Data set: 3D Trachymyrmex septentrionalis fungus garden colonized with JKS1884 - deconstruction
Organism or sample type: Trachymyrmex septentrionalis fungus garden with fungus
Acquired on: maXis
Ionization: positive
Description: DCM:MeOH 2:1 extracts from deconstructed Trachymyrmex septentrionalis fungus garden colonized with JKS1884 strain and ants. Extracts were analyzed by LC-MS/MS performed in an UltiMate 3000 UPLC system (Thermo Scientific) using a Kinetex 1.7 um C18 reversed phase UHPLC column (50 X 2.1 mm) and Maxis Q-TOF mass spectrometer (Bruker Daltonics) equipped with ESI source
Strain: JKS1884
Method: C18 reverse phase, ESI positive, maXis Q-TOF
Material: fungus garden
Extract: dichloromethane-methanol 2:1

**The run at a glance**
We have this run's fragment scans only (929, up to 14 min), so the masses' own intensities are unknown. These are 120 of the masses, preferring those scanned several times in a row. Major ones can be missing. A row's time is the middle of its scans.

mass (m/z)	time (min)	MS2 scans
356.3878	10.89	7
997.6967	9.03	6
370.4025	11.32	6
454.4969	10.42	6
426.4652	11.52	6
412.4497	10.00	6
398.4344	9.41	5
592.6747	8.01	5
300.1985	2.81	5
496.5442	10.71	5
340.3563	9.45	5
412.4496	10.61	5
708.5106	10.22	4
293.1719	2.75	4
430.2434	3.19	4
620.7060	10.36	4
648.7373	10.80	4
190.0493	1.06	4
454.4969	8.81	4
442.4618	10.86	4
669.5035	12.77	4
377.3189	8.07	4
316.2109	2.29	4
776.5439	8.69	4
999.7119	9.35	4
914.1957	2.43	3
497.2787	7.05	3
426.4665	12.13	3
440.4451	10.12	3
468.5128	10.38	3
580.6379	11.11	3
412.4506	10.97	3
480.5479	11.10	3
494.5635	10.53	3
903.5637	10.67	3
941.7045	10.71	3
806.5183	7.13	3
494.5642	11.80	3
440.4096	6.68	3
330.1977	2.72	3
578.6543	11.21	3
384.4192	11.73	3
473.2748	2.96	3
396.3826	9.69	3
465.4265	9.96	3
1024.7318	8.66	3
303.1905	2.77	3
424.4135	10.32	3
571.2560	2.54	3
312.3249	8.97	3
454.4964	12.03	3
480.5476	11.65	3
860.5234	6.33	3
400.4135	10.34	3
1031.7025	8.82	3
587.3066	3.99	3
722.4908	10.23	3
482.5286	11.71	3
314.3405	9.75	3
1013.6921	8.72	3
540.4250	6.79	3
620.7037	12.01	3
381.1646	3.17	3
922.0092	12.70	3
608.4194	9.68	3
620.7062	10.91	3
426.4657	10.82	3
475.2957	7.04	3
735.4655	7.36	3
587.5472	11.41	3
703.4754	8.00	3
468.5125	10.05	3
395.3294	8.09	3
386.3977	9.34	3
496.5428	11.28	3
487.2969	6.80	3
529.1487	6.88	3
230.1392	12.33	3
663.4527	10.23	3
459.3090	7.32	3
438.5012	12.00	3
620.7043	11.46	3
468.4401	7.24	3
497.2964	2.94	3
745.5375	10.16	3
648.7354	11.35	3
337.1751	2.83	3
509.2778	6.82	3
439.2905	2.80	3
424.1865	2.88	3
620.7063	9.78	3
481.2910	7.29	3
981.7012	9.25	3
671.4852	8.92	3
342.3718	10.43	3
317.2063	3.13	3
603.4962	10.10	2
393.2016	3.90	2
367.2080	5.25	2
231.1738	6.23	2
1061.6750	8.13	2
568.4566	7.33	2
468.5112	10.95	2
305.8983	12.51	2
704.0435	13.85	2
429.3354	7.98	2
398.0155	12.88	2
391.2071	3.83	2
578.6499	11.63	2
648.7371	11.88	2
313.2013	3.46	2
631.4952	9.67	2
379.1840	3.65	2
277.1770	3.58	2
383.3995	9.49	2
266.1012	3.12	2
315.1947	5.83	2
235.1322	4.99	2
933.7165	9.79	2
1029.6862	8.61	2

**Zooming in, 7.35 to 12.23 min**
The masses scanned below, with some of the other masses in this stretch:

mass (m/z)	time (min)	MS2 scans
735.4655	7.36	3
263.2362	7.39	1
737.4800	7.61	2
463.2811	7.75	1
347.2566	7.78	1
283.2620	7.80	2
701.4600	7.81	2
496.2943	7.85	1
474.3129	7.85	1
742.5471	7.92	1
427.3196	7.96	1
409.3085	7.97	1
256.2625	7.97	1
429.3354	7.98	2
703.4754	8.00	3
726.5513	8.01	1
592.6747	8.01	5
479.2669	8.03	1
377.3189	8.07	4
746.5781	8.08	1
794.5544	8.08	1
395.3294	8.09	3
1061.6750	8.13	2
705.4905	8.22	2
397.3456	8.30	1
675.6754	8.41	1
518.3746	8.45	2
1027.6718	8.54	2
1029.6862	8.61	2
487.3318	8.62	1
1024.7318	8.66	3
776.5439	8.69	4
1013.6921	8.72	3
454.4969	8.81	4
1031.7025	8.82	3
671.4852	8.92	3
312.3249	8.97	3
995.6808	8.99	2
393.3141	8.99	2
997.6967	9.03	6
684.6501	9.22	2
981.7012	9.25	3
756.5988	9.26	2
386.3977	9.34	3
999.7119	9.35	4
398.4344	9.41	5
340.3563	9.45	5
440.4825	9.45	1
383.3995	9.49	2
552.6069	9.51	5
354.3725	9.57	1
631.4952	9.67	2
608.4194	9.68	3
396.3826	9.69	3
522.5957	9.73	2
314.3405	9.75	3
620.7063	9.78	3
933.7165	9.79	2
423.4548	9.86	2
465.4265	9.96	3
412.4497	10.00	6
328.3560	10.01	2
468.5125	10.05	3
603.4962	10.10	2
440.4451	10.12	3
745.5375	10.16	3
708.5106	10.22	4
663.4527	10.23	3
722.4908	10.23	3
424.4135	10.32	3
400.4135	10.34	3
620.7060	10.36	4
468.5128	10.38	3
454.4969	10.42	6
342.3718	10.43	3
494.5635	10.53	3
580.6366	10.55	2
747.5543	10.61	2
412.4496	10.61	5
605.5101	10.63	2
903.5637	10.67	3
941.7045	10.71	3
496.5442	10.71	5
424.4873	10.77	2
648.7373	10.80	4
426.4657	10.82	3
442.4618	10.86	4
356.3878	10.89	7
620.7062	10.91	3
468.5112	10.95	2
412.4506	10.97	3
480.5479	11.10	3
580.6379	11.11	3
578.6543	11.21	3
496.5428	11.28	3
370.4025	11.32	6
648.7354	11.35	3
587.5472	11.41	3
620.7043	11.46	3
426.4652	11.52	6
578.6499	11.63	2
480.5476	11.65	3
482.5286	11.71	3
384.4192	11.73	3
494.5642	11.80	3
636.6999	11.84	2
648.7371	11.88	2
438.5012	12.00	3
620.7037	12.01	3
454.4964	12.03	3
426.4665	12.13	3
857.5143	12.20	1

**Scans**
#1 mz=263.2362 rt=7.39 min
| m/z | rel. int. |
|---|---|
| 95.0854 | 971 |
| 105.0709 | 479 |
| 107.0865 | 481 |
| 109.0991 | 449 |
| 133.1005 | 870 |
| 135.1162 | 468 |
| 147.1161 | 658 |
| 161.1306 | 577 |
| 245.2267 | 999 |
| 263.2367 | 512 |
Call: Ion formula C18H31O+; adduct and structure open.
Annotated peaks: 263.2367 precursor; 245.2267 C18H29+ loss of H2O; 147.1161 C11H15+; 135.1162 C10H15+; 133.1005 C10H13+; 95.0854 C7H11+

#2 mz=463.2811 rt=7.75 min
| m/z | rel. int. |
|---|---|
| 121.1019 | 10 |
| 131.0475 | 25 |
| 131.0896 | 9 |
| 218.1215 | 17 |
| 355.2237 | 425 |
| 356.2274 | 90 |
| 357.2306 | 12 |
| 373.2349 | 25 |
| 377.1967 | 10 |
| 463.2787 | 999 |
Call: Ion formula probably C28H40NaO4+. A better scan would help confirm this.
Structure candidates for C28H40O4 [M+Na]+, most likely first: 0.22 Jiangxienone, CC(C)C(C)C=CC(C)C1CCC2C(=CC(=O)OC3(C)CCC=CC3=O)C(=O)CCC21C; 0.78 something else
Annotated peaks: 463.2787 precursor; 355.2237 C21H32NaO3+

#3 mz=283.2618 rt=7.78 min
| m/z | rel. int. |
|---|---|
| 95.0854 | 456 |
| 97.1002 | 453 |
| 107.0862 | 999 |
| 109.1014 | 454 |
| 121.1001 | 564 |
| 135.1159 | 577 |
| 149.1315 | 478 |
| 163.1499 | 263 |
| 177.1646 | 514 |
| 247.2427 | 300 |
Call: Likely formula C18H34O2 ([M+H]+, ion C18H35O2+).
Annotated peaks: 247.2427 C18H31+ loss of 2 H2O; 149.1315 C11H17+; 135.1159 C10H15+; 121.1001 C9H13+; 109.1014 C8H13+; 107.0862 C8H11+; 97.1002 C7H13+; 95.0854 C7H11+

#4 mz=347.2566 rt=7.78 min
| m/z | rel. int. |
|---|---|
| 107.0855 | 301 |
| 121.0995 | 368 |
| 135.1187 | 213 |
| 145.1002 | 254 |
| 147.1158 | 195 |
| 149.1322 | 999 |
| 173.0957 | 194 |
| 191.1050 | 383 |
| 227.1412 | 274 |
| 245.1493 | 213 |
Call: Ion formula C22H35O3+; adduct and structure open. A better scan would help confirm this.

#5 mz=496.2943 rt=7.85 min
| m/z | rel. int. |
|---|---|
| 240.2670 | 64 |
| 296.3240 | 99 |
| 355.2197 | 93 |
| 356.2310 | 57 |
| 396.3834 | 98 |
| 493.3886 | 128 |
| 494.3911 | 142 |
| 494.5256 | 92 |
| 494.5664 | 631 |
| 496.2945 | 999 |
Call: Ion formula probably C28H44NNaO3P+. This ion alone may not settle the call.

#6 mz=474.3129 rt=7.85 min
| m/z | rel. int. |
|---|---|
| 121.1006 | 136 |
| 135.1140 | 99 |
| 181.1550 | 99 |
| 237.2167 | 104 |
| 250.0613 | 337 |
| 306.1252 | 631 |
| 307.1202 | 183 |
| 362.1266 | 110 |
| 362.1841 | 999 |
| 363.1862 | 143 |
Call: Ion formula probably C28H45NO3P+. A better scan would help confirm this. Some main peaks are unassigned, so the spectrum may be mixed.

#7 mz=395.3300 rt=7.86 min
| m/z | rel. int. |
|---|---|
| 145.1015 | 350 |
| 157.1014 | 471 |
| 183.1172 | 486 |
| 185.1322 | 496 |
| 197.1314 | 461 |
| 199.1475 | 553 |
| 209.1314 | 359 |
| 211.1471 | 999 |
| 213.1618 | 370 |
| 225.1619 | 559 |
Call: Ion formula C28H43O+; adduct and structure open.
Structure candidates, most likely first: 0.18 Cerevisterol, CC(C)C(C)C=CC(C)C1CCC2C3=CC(O)C4(O)CC(O)CCC4(C)C3CCC21C as [M+H-2H2O]+; 0.14 ergosta-5,7,22,24(28)-tetraen-3beta-ol, C=C(C=CC(C)C1CCC2C3=CC=C4CC(O)CCC4(C)C3CCC21C)C(C)C as [M+H]+; 0.06 2beta,3beta,12alpha-trihydroxyergosta-7,22-diene, CC(C)C(C)C=CC(C)C1CCC2C3=CCC4CC(O)C(O)CC4(C)C3CC(O)C21C as [M+H-2H2O]+; 0.62 something else
Annotated peaks: 211.1471 C16H19+; 209.1314 C16H17+; 199.1475 C15H19+; 197.1314 C15H17+; 185.1322 C14H17+; 183.1172 C14H15+; 157.1014 C12H13+; 145.1015 C11H13+

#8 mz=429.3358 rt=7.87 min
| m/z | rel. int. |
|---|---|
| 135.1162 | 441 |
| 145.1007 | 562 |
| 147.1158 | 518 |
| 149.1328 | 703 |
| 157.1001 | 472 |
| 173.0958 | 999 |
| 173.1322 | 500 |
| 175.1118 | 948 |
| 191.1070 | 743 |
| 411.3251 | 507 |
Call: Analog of 7-Oxocholesterol (CC(C)CCCC(C)C1CCC2C3C(=O)C=C4CC(O)CCC4(C)C3CCC12C); mass difference +27.9949, +CO. That gives C28H44O3 ([M+H]+). Treat the relationship as a lead only.
Annotated peaks: 411.3251 C28H43O2+ loss of H2O; 191.1070 C12H15O2+; 175.1118 C12H15O+; 173.1322 C13H17+; 173.0958 C12H13O+; 157.1001 C12H13+; 149.1328 C11H17+; 147.1158 C11H15+; 145.1007 C11H13+; 135.1162 C10H15+

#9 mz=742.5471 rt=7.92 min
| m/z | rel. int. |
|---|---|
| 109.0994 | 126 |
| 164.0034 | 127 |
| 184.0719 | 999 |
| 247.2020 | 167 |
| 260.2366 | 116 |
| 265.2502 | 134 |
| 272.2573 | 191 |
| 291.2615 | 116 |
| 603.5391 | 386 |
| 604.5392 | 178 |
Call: Unknown.

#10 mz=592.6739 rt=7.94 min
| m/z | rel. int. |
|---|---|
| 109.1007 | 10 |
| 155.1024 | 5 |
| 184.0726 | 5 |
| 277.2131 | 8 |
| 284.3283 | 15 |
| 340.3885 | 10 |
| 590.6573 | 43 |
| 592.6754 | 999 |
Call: Ion formula C41H86N+; adduct and structure open. A better scan would help confirm this.

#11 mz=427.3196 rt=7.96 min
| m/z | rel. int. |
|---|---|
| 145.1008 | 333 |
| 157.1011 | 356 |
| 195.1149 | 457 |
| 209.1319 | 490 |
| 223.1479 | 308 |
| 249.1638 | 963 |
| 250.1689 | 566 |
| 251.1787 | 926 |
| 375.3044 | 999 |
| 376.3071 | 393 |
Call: Ion formula C28H43O3+; adduct and structure open. A better scan would help confirm this.

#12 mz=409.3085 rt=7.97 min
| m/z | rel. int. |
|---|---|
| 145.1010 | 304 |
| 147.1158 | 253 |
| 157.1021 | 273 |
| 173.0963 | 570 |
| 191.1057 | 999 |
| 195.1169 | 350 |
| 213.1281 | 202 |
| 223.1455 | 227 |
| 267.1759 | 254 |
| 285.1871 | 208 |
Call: Ion formula probably C28H41O2+.
Annotated peaks: 213.1281 C15H17O+; 195.1169 C15H15+; 191.1057 C12H15O2+; 173.0963 C12H13O+; 147.1158 C11H15+; 145.1010 C11H13+

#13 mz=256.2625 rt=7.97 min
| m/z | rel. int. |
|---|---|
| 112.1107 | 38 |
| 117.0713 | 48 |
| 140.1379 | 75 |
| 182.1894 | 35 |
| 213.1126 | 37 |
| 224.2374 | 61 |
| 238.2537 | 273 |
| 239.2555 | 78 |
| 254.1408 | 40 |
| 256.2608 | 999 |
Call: Formula candidates: C16H34NO+, score 0.84. If right, neutral C16H33NO, [M+H]+. Assuming C16H34NO+: assigned ions: 238.2537 C16H32N+, 224.2374 C15H30N+, 182.1894 C12H24N+. Neutral losses: CH4O to 224.2374.

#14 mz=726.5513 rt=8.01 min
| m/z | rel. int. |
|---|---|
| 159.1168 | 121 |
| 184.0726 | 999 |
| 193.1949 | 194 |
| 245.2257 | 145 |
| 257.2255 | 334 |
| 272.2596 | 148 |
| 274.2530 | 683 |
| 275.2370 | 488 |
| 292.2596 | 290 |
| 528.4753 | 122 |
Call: Fragments with one fitting formula: 159.1168 C12H15+.

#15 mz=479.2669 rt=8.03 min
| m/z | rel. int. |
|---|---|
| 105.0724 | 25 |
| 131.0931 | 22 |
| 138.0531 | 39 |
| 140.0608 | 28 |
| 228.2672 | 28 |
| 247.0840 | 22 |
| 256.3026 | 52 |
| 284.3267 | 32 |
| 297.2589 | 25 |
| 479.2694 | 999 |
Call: Ion formula probably C28H41NaO3P+. This ion alone may not settle the call.

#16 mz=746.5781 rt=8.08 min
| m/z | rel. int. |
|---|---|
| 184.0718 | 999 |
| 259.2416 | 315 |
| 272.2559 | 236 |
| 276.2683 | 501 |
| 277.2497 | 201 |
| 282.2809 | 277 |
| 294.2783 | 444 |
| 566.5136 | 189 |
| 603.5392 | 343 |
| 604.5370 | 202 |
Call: Neutral losses: C6H12O6 to 566.5136.

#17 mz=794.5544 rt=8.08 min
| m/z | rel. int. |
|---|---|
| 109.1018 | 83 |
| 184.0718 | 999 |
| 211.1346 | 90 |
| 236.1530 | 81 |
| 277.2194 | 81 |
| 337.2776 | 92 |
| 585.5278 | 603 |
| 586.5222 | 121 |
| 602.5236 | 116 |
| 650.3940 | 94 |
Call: Fragments with one fitting formula: 109.1018 C8H13+.

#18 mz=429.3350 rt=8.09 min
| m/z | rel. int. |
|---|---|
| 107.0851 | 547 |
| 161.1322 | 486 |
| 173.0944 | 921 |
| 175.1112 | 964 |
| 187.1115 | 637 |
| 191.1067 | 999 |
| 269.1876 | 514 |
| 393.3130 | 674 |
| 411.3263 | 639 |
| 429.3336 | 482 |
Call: Likely formula C28H44O3 ([M+H]+, ion C28H45O3+).
Structure candidates for C28H44O3 [M+H]+, most likely first: 0.31 Ergosterol peroxide, CC(C)C(C)C=CC(C)C1CCC2C1(C)CCC1C23C=CC2(CC(O)CCC12C)OO3; 0.09 CC(C)CC=CC(C)C1CCC2C1(C)CCC1C23C=CC2(CC(C)(O)CCC12C)OO3; 0.04 CC(C)C(C)C=CC(C)C1CCC2(C)C1CCC1C3(C)CCC(O)CC34C=CC12OO4; 0.56 something else
Annotated peaks: 429.3336 precursor; 411.3263 C28H43O2+ loss of H2O; 393.3130 C28H41O+ loss of 2 H2O; 191.1067 C12H15O2+; 187.1115 C13H15O+; 175.1112 C12H15O+; 161.1322 C12H17+; 107.0851 C8H11+

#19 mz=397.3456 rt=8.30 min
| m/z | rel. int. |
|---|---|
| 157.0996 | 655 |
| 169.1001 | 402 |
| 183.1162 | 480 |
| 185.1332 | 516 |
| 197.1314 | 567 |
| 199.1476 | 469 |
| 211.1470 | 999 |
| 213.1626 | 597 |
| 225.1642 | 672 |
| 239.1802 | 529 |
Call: Ion formula C28H45O+; adduct and structure open.
Annotated peaks: 239.1802 C18H23+; 225.1642 C17H21+; 213.1626 C16H21+; 211.1470 C16H19+; 199.1476 C15H19+; 197.1314 C15H17+; 183.1162 C14H15+; 169.1001 C13H13+

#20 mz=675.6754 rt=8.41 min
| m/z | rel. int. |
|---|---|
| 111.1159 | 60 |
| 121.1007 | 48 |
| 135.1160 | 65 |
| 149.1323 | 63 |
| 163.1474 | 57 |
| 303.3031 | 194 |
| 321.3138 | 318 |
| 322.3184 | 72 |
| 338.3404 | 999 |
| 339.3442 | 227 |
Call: Ion formula C44H87N2O2+; adduct and structure open.
Annotated peaks: 338.3404 C22H44NO+; 321.3138 C22H41O+; 303.3031 C22H39+; 163.1474 C12H19+; 149.1323 C11H17+; 135.1160 C10H15+; 121.1007 C9H13+; 111.1159 C8H15+

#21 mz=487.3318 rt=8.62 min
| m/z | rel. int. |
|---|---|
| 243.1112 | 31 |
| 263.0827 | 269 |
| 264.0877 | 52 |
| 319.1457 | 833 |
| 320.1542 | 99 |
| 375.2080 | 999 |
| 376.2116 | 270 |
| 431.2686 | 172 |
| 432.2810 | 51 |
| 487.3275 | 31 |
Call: Likely formula C30H47O3P ([M+H]+, ion C30H48O3P+).
Structure candidates for C30H47O3P [M+H]+, most likely first: 0.08 CCP(=O)(Oc1ccc(C(C)(C)C)cc1C(C)(C)C)Oc1ccc(C(C)(C)C)cc1C(C)(C)C (in silico); 0.06 bis(2,4-ditert-butyl-6-methylphenyl) hydrogen phosphite, Cc1cc(C(C)(C)C)cc(C(C)(C)C)c1OP(O)Oc1c(C)cc(C(C)(C)C)cc1C(C)(C)C; 0.04 bis(2,4-ditert-butylphenyl) ethyl phosphite, CCOP(Oc1ccc(C(C)(C)C)cc1C(C)(C)C)Oc1ccc(C(C)(C)C)cc1C(C)(C)C; 0.04 bis(2,6-ditert-butyl-4-methylphenyl) hydrogen phosphite, Cc1cc(C(C)(C)C)c(OP(O)Oc2c(C(C)(C)C)cc(C)cc2C(C)(C)C)c(C(C)(C)C)c1; 0.78 something else
Annotated peaks: 487.3275 precursor; 431.2686 C26H40O3P+ loss of C4H8; 375.2080 C22H32O3P+; 319.1457 C18H24O3P+; 263.0827 C14H16O3P+

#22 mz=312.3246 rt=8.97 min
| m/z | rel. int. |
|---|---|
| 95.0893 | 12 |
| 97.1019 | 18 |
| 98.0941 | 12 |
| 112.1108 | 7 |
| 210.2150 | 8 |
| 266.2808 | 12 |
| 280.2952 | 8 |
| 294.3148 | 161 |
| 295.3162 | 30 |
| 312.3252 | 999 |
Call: Likely formula C20H41NO ([M+H]+, ion C20H42NO+).
Annotated peaks: 312.3252 precursor; 294.3148 C20H40N+ loss of H2O; 97.1019 C7H13+

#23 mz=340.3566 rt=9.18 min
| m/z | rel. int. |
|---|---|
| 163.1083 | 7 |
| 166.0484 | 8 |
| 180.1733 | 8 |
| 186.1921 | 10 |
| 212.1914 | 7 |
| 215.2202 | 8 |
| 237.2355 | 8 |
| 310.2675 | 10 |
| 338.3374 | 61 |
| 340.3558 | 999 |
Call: Ion formula probably C22H46NO+. A better scan would help confirm this.

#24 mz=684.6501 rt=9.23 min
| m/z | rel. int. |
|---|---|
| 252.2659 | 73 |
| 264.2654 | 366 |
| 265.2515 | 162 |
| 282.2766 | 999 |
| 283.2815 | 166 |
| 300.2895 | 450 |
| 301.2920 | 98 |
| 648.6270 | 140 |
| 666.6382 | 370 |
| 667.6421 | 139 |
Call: Ion formula probably C42H86NO5+. A better scan would help confirm this.

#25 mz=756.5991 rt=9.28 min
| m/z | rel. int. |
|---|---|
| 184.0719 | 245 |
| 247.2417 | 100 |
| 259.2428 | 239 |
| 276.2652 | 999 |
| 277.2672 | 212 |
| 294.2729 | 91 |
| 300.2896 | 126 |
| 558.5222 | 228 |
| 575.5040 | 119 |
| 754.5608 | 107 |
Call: Ion formula probably C43H82NO9+. Some main peaks are unassigned, so the spectrum may be mixed.

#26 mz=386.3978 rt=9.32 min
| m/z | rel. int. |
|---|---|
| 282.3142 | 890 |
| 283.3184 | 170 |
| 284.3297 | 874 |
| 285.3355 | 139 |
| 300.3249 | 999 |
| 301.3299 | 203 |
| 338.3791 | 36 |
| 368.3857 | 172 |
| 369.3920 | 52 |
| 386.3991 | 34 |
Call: Likely formula C24H51NO2 ([M+H]+, ion C24H52NO2+).
Annotated peaks: 386.3991 precursor; 368.3857 C24H50NO+ loss of H2O; 300.3249 C19H42NO+ loss of C5H10O; 284.3297 C19H42N+; 282.3142 C19H40N+

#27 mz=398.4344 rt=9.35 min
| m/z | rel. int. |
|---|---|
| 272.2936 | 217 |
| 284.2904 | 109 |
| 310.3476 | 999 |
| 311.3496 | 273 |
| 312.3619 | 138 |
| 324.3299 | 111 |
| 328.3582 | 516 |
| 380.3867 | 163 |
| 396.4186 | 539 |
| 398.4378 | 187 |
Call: Ion formula probably C26H56NO+. A better scan would help confirm this.
Annotated peaks: 398.4378 precursor; 328.3582 C21H46NO+ loss of C5H10; 312.3619 C21H46N+ loss of C5H10O; 310.3476 C21H44N+ loss of C5H12O; 272.2936 C17H38NO+

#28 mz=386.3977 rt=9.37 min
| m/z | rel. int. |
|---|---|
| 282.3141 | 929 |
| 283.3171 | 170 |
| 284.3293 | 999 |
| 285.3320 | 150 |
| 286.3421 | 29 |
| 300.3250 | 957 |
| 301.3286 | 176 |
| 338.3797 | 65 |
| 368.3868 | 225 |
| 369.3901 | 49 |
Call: Likely formula C24H51NO2 ([M+H]+, ion C24H52NO2+).
Annotated peaks: 368.3868 C24H50NO+ loss of H2O; 300.3250 C19H42NO+ loss of C5H10O; 284.3293 C19H42N+; 282.3141 C19H40N+

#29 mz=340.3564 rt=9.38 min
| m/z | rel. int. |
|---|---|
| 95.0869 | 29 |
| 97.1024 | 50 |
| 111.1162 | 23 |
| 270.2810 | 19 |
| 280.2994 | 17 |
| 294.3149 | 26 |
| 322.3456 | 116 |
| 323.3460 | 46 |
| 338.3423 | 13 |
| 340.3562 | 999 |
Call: Likely formula C22H45NO ([M+H]+, ion C22H46NO+).
Annotated peaks: 340.3562 precursor; 322.3456 C22H44N+ loss of H2O; 294.3149 C20H40N+ loss of C2H6O; 280.2994 C19H38N+ loss of C3H8O; 111.1162 C8H15+

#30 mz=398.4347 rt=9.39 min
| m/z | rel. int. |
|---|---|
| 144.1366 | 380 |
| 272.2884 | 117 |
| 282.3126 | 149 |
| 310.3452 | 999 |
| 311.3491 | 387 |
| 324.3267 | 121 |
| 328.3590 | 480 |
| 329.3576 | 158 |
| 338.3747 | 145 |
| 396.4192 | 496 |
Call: Ion formula probably C26H56NO+. A better scan would help confirm this.

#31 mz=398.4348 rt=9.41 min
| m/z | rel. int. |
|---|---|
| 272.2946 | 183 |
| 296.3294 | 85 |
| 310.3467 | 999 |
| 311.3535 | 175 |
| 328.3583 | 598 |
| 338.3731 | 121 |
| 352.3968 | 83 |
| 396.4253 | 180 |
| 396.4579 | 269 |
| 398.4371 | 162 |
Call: Ion formula probably C26H56NO+. A better scan would help confirm this.
Annotated peaks: 398.4371 precursor; 328.3583 C21H46NO+ loss of C5H10; 310.3467 C21H44N+ loss of C5H12O; 296.3294 C20H42N+; 272.2946 C17H38NO+

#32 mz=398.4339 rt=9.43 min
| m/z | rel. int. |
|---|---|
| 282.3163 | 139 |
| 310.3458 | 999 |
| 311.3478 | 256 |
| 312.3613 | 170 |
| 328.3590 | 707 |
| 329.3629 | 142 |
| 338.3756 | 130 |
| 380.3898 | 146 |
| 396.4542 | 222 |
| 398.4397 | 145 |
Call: Ion formula probably C26H56NO+. A better scan would help confirm this.

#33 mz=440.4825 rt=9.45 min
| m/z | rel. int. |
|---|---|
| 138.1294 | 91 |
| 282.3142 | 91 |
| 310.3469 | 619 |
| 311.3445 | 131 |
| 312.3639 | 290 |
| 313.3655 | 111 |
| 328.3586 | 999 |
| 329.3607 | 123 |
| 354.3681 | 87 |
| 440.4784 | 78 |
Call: Ion formula probably C29H62NO+. A better scan would help confirm this.

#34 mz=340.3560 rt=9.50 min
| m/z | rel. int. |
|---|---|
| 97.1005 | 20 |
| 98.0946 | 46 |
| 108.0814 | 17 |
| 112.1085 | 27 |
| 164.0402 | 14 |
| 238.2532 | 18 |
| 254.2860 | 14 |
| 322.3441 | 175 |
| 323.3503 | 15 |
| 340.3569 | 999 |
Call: Ion formula C22H46NO+; adduct and structure open. A better scan would help confirm this.

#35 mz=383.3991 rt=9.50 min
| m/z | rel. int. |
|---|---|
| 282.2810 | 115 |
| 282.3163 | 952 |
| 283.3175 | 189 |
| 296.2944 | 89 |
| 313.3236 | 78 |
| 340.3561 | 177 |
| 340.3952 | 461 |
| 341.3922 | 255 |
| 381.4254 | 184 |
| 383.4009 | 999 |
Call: Ion formula C24H51N2O+; adduct and structure open. A better scan would help confirm this.

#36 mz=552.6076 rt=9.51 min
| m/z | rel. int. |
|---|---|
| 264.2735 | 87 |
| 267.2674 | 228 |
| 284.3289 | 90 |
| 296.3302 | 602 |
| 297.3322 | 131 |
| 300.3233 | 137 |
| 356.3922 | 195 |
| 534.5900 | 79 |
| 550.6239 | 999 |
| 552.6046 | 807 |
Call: Ion formula probably C37H78NO+.

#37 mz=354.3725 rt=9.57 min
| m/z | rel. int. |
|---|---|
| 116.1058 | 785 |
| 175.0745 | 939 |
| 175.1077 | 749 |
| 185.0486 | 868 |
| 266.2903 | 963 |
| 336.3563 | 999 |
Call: Ion formula probably C23H48NO+. A better scan would help confirm this.

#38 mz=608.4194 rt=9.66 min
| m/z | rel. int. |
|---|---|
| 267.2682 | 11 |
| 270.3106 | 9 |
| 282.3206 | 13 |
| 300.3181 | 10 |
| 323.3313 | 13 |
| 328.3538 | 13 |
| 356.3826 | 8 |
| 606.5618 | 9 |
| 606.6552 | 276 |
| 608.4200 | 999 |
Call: Ion formula probably C36H60NNaO3P+. This ion alone may not settle the call.

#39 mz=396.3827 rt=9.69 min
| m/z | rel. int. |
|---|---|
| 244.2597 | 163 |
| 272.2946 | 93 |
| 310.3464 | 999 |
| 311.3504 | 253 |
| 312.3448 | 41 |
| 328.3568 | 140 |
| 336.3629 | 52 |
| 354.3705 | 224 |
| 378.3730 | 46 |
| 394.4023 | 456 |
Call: Ion formula probably C25H50NO2+. A better scan would help confirm this.
Annotated peaks: 378.3730 C25H48NO+ loss of H2O; 354.3705 C23H48NO+ loss of C2H2O; 336.3629 C23H46N+ loss of C2H4O2; 328.3568 C21H46NO+ loss of C4H4O; 310.3464 C21H44N+ loss of C4H6O2; 272.2946 C17H38NO+

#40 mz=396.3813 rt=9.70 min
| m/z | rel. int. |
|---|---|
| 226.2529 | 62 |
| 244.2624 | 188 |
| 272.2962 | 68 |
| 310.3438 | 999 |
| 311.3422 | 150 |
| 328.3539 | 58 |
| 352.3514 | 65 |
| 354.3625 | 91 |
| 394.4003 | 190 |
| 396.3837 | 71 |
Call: Ion formula probably C25H50NO2+. A better scan would help confirm this.

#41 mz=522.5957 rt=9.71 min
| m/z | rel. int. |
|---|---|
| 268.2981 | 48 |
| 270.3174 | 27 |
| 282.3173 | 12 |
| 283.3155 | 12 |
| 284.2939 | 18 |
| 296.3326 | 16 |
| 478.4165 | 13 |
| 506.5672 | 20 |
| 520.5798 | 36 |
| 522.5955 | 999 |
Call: Ion formula C36H76N+; adduct and structure open.

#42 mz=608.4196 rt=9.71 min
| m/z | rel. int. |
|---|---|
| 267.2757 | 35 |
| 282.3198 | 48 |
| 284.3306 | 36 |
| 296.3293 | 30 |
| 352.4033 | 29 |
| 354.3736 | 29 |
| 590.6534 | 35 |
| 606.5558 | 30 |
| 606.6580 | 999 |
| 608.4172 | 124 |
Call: Ion formula probably C36H60NNaO3P+. This ion alone may not settle the call.

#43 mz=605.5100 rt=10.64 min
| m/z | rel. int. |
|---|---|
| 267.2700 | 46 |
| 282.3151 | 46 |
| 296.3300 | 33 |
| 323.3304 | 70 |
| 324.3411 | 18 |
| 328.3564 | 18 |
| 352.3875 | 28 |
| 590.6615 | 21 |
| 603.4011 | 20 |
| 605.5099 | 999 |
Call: Unassigned.

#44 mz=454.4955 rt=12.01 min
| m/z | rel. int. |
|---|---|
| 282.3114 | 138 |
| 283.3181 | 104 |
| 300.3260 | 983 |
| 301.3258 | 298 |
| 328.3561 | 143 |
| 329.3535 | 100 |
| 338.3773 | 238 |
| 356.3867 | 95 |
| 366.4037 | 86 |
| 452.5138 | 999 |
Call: Ion formula probably C30H64NO+.

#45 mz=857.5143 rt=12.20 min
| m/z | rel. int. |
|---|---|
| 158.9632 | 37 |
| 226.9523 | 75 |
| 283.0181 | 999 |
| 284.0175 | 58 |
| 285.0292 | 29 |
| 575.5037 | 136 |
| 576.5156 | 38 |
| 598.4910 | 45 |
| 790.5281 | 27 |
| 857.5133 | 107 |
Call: Likely formula C43H79O13P ([M+Na]+, ion C43H79NaO13P+).
Annotated peaks: 857.5133 precursor; 575.5037 C37H67O4+; 283.0181 C6H13NaO9P+

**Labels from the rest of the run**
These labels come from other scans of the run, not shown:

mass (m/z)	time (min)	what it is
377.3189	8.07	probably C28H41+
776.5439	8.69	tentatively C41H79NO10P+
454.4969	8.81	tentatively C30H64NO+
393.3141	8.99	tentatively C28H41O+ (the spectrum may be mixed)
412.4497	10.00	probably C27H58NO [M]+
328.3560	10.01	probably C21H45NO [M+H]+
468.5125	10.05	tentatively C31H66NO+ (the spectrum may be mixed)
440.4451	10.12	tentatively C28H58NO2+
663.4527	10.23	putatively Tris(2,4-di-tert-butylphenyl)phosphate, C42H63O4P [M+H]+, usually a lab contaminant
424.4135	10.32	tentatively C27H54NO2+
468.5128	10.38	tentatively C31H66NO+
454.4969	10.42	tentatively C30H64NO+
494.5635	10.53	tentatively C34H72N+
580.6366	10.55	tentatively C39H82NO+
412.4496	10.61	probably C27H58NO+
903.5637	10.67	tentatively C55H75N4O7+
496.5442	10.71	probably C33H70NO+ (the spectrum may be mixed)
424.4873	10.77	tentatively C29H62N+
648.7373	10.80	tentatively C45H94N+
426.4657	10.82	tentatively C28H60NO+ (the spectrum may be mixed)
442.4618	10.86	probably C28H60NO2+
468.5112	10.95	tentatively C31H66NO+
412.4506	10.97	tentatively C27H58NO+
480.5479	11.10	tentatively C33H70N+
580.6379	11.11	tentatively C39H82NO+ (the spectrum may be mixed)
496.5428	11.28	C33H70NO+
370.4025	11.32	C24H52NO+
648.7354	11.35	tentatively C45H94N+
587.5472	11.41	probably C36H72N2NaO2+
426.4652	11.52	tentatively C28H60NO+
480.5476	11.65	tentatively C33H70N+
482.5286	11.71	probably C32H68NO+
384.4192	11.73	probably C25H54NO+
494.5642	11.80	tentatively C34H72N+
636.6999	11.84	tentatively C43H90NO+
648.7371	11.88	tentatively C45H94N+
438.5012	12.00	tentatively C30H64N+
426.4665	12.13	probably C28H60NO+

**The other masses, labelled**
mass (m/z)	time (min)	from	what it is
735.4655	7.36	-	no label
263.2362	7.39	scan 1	C18H31O+
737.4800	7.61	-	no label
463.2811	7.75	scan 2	tentatively C28H40NaO4+
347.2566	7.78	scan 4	probably C22H35O3+
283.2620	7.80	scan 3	probably C18H34O2 [M+H]+
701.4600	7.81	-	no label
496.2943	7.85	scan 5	tentatively C28H44NNaO3P+
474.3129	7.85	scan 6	tentatively C28H45NO3P+ (the spectrum may be mixed)
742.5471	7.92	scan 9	no label
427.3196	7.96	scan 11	probably C28H43O3+
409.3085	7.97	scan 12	tentatively C28H41O2+
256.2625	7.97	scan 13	no label
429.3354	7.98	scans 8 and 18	probably C28H44O3 [M+H]+
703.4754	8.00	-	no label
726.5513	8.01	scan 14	no label
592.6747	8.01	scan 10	probably C41H86N+
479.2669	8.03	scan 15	tentatively C28H41NaO3P+
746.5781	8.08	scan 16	no label
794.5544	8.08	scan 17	no label
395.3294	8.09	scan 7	C28H43O+
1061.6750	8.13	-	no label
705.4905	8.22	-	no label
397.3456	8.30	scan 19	C28H45O+
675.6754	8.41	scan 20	C44H87N2O2+
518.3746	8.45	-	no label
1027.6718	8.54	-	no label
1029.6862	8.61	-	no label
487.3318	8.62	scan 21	probably C30H47O3P [M+H]+
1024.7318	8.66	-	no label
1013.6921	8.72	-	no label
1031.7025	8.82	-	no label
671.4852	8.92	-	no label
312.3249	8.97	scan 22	probably C20H41NO [M+H]+
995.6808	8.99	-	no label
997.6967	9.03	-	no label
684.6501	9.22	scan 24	tentatively C42H86NO5+
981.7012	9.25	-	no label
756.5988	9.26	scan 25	tentatively C43H82NO9+ (the spectrum may be mixed)
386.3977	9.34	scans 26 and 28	probably C24H51NO2 [M+H]+
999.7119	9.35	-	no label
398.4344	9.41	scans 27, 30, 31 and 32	tentatively C26H56NO+
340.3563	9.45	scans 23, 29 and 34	probably C22H45NO [M+H]+
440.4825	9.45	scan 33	tentatively C29H62NO+
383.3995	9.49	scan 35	probably C24H51N2O+
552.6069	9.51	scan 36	tentatively C37H78NO+
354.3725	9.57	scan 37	tentatively C23H48NO+
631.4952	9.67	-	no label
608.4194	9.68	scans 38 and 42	tentatively C36H60NNaO3P+
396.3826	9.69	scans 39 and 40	tentatively C25H50NO2+
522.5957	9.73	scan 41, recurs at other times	probably C36H76N+ (perhaps background, or a peak's tail)
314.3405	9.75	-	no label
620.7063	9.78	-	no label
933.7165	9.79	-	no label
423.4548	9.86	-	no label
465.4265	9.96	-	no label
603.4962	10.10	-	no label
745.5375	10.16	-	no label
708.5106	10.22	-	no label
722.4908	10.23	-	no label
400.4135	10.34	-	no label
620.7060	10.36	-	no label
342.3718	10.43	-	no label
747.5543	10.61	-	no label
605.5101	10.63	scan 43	no label
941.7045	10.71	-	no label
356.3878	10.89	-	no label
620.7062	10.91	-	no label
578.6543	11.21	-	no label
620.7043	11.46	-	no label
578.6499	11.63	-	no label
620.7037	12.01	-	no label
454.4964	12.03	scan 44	tentatively C30H64NO+
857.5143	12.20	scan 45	probably C43H79O13P [M+Na]+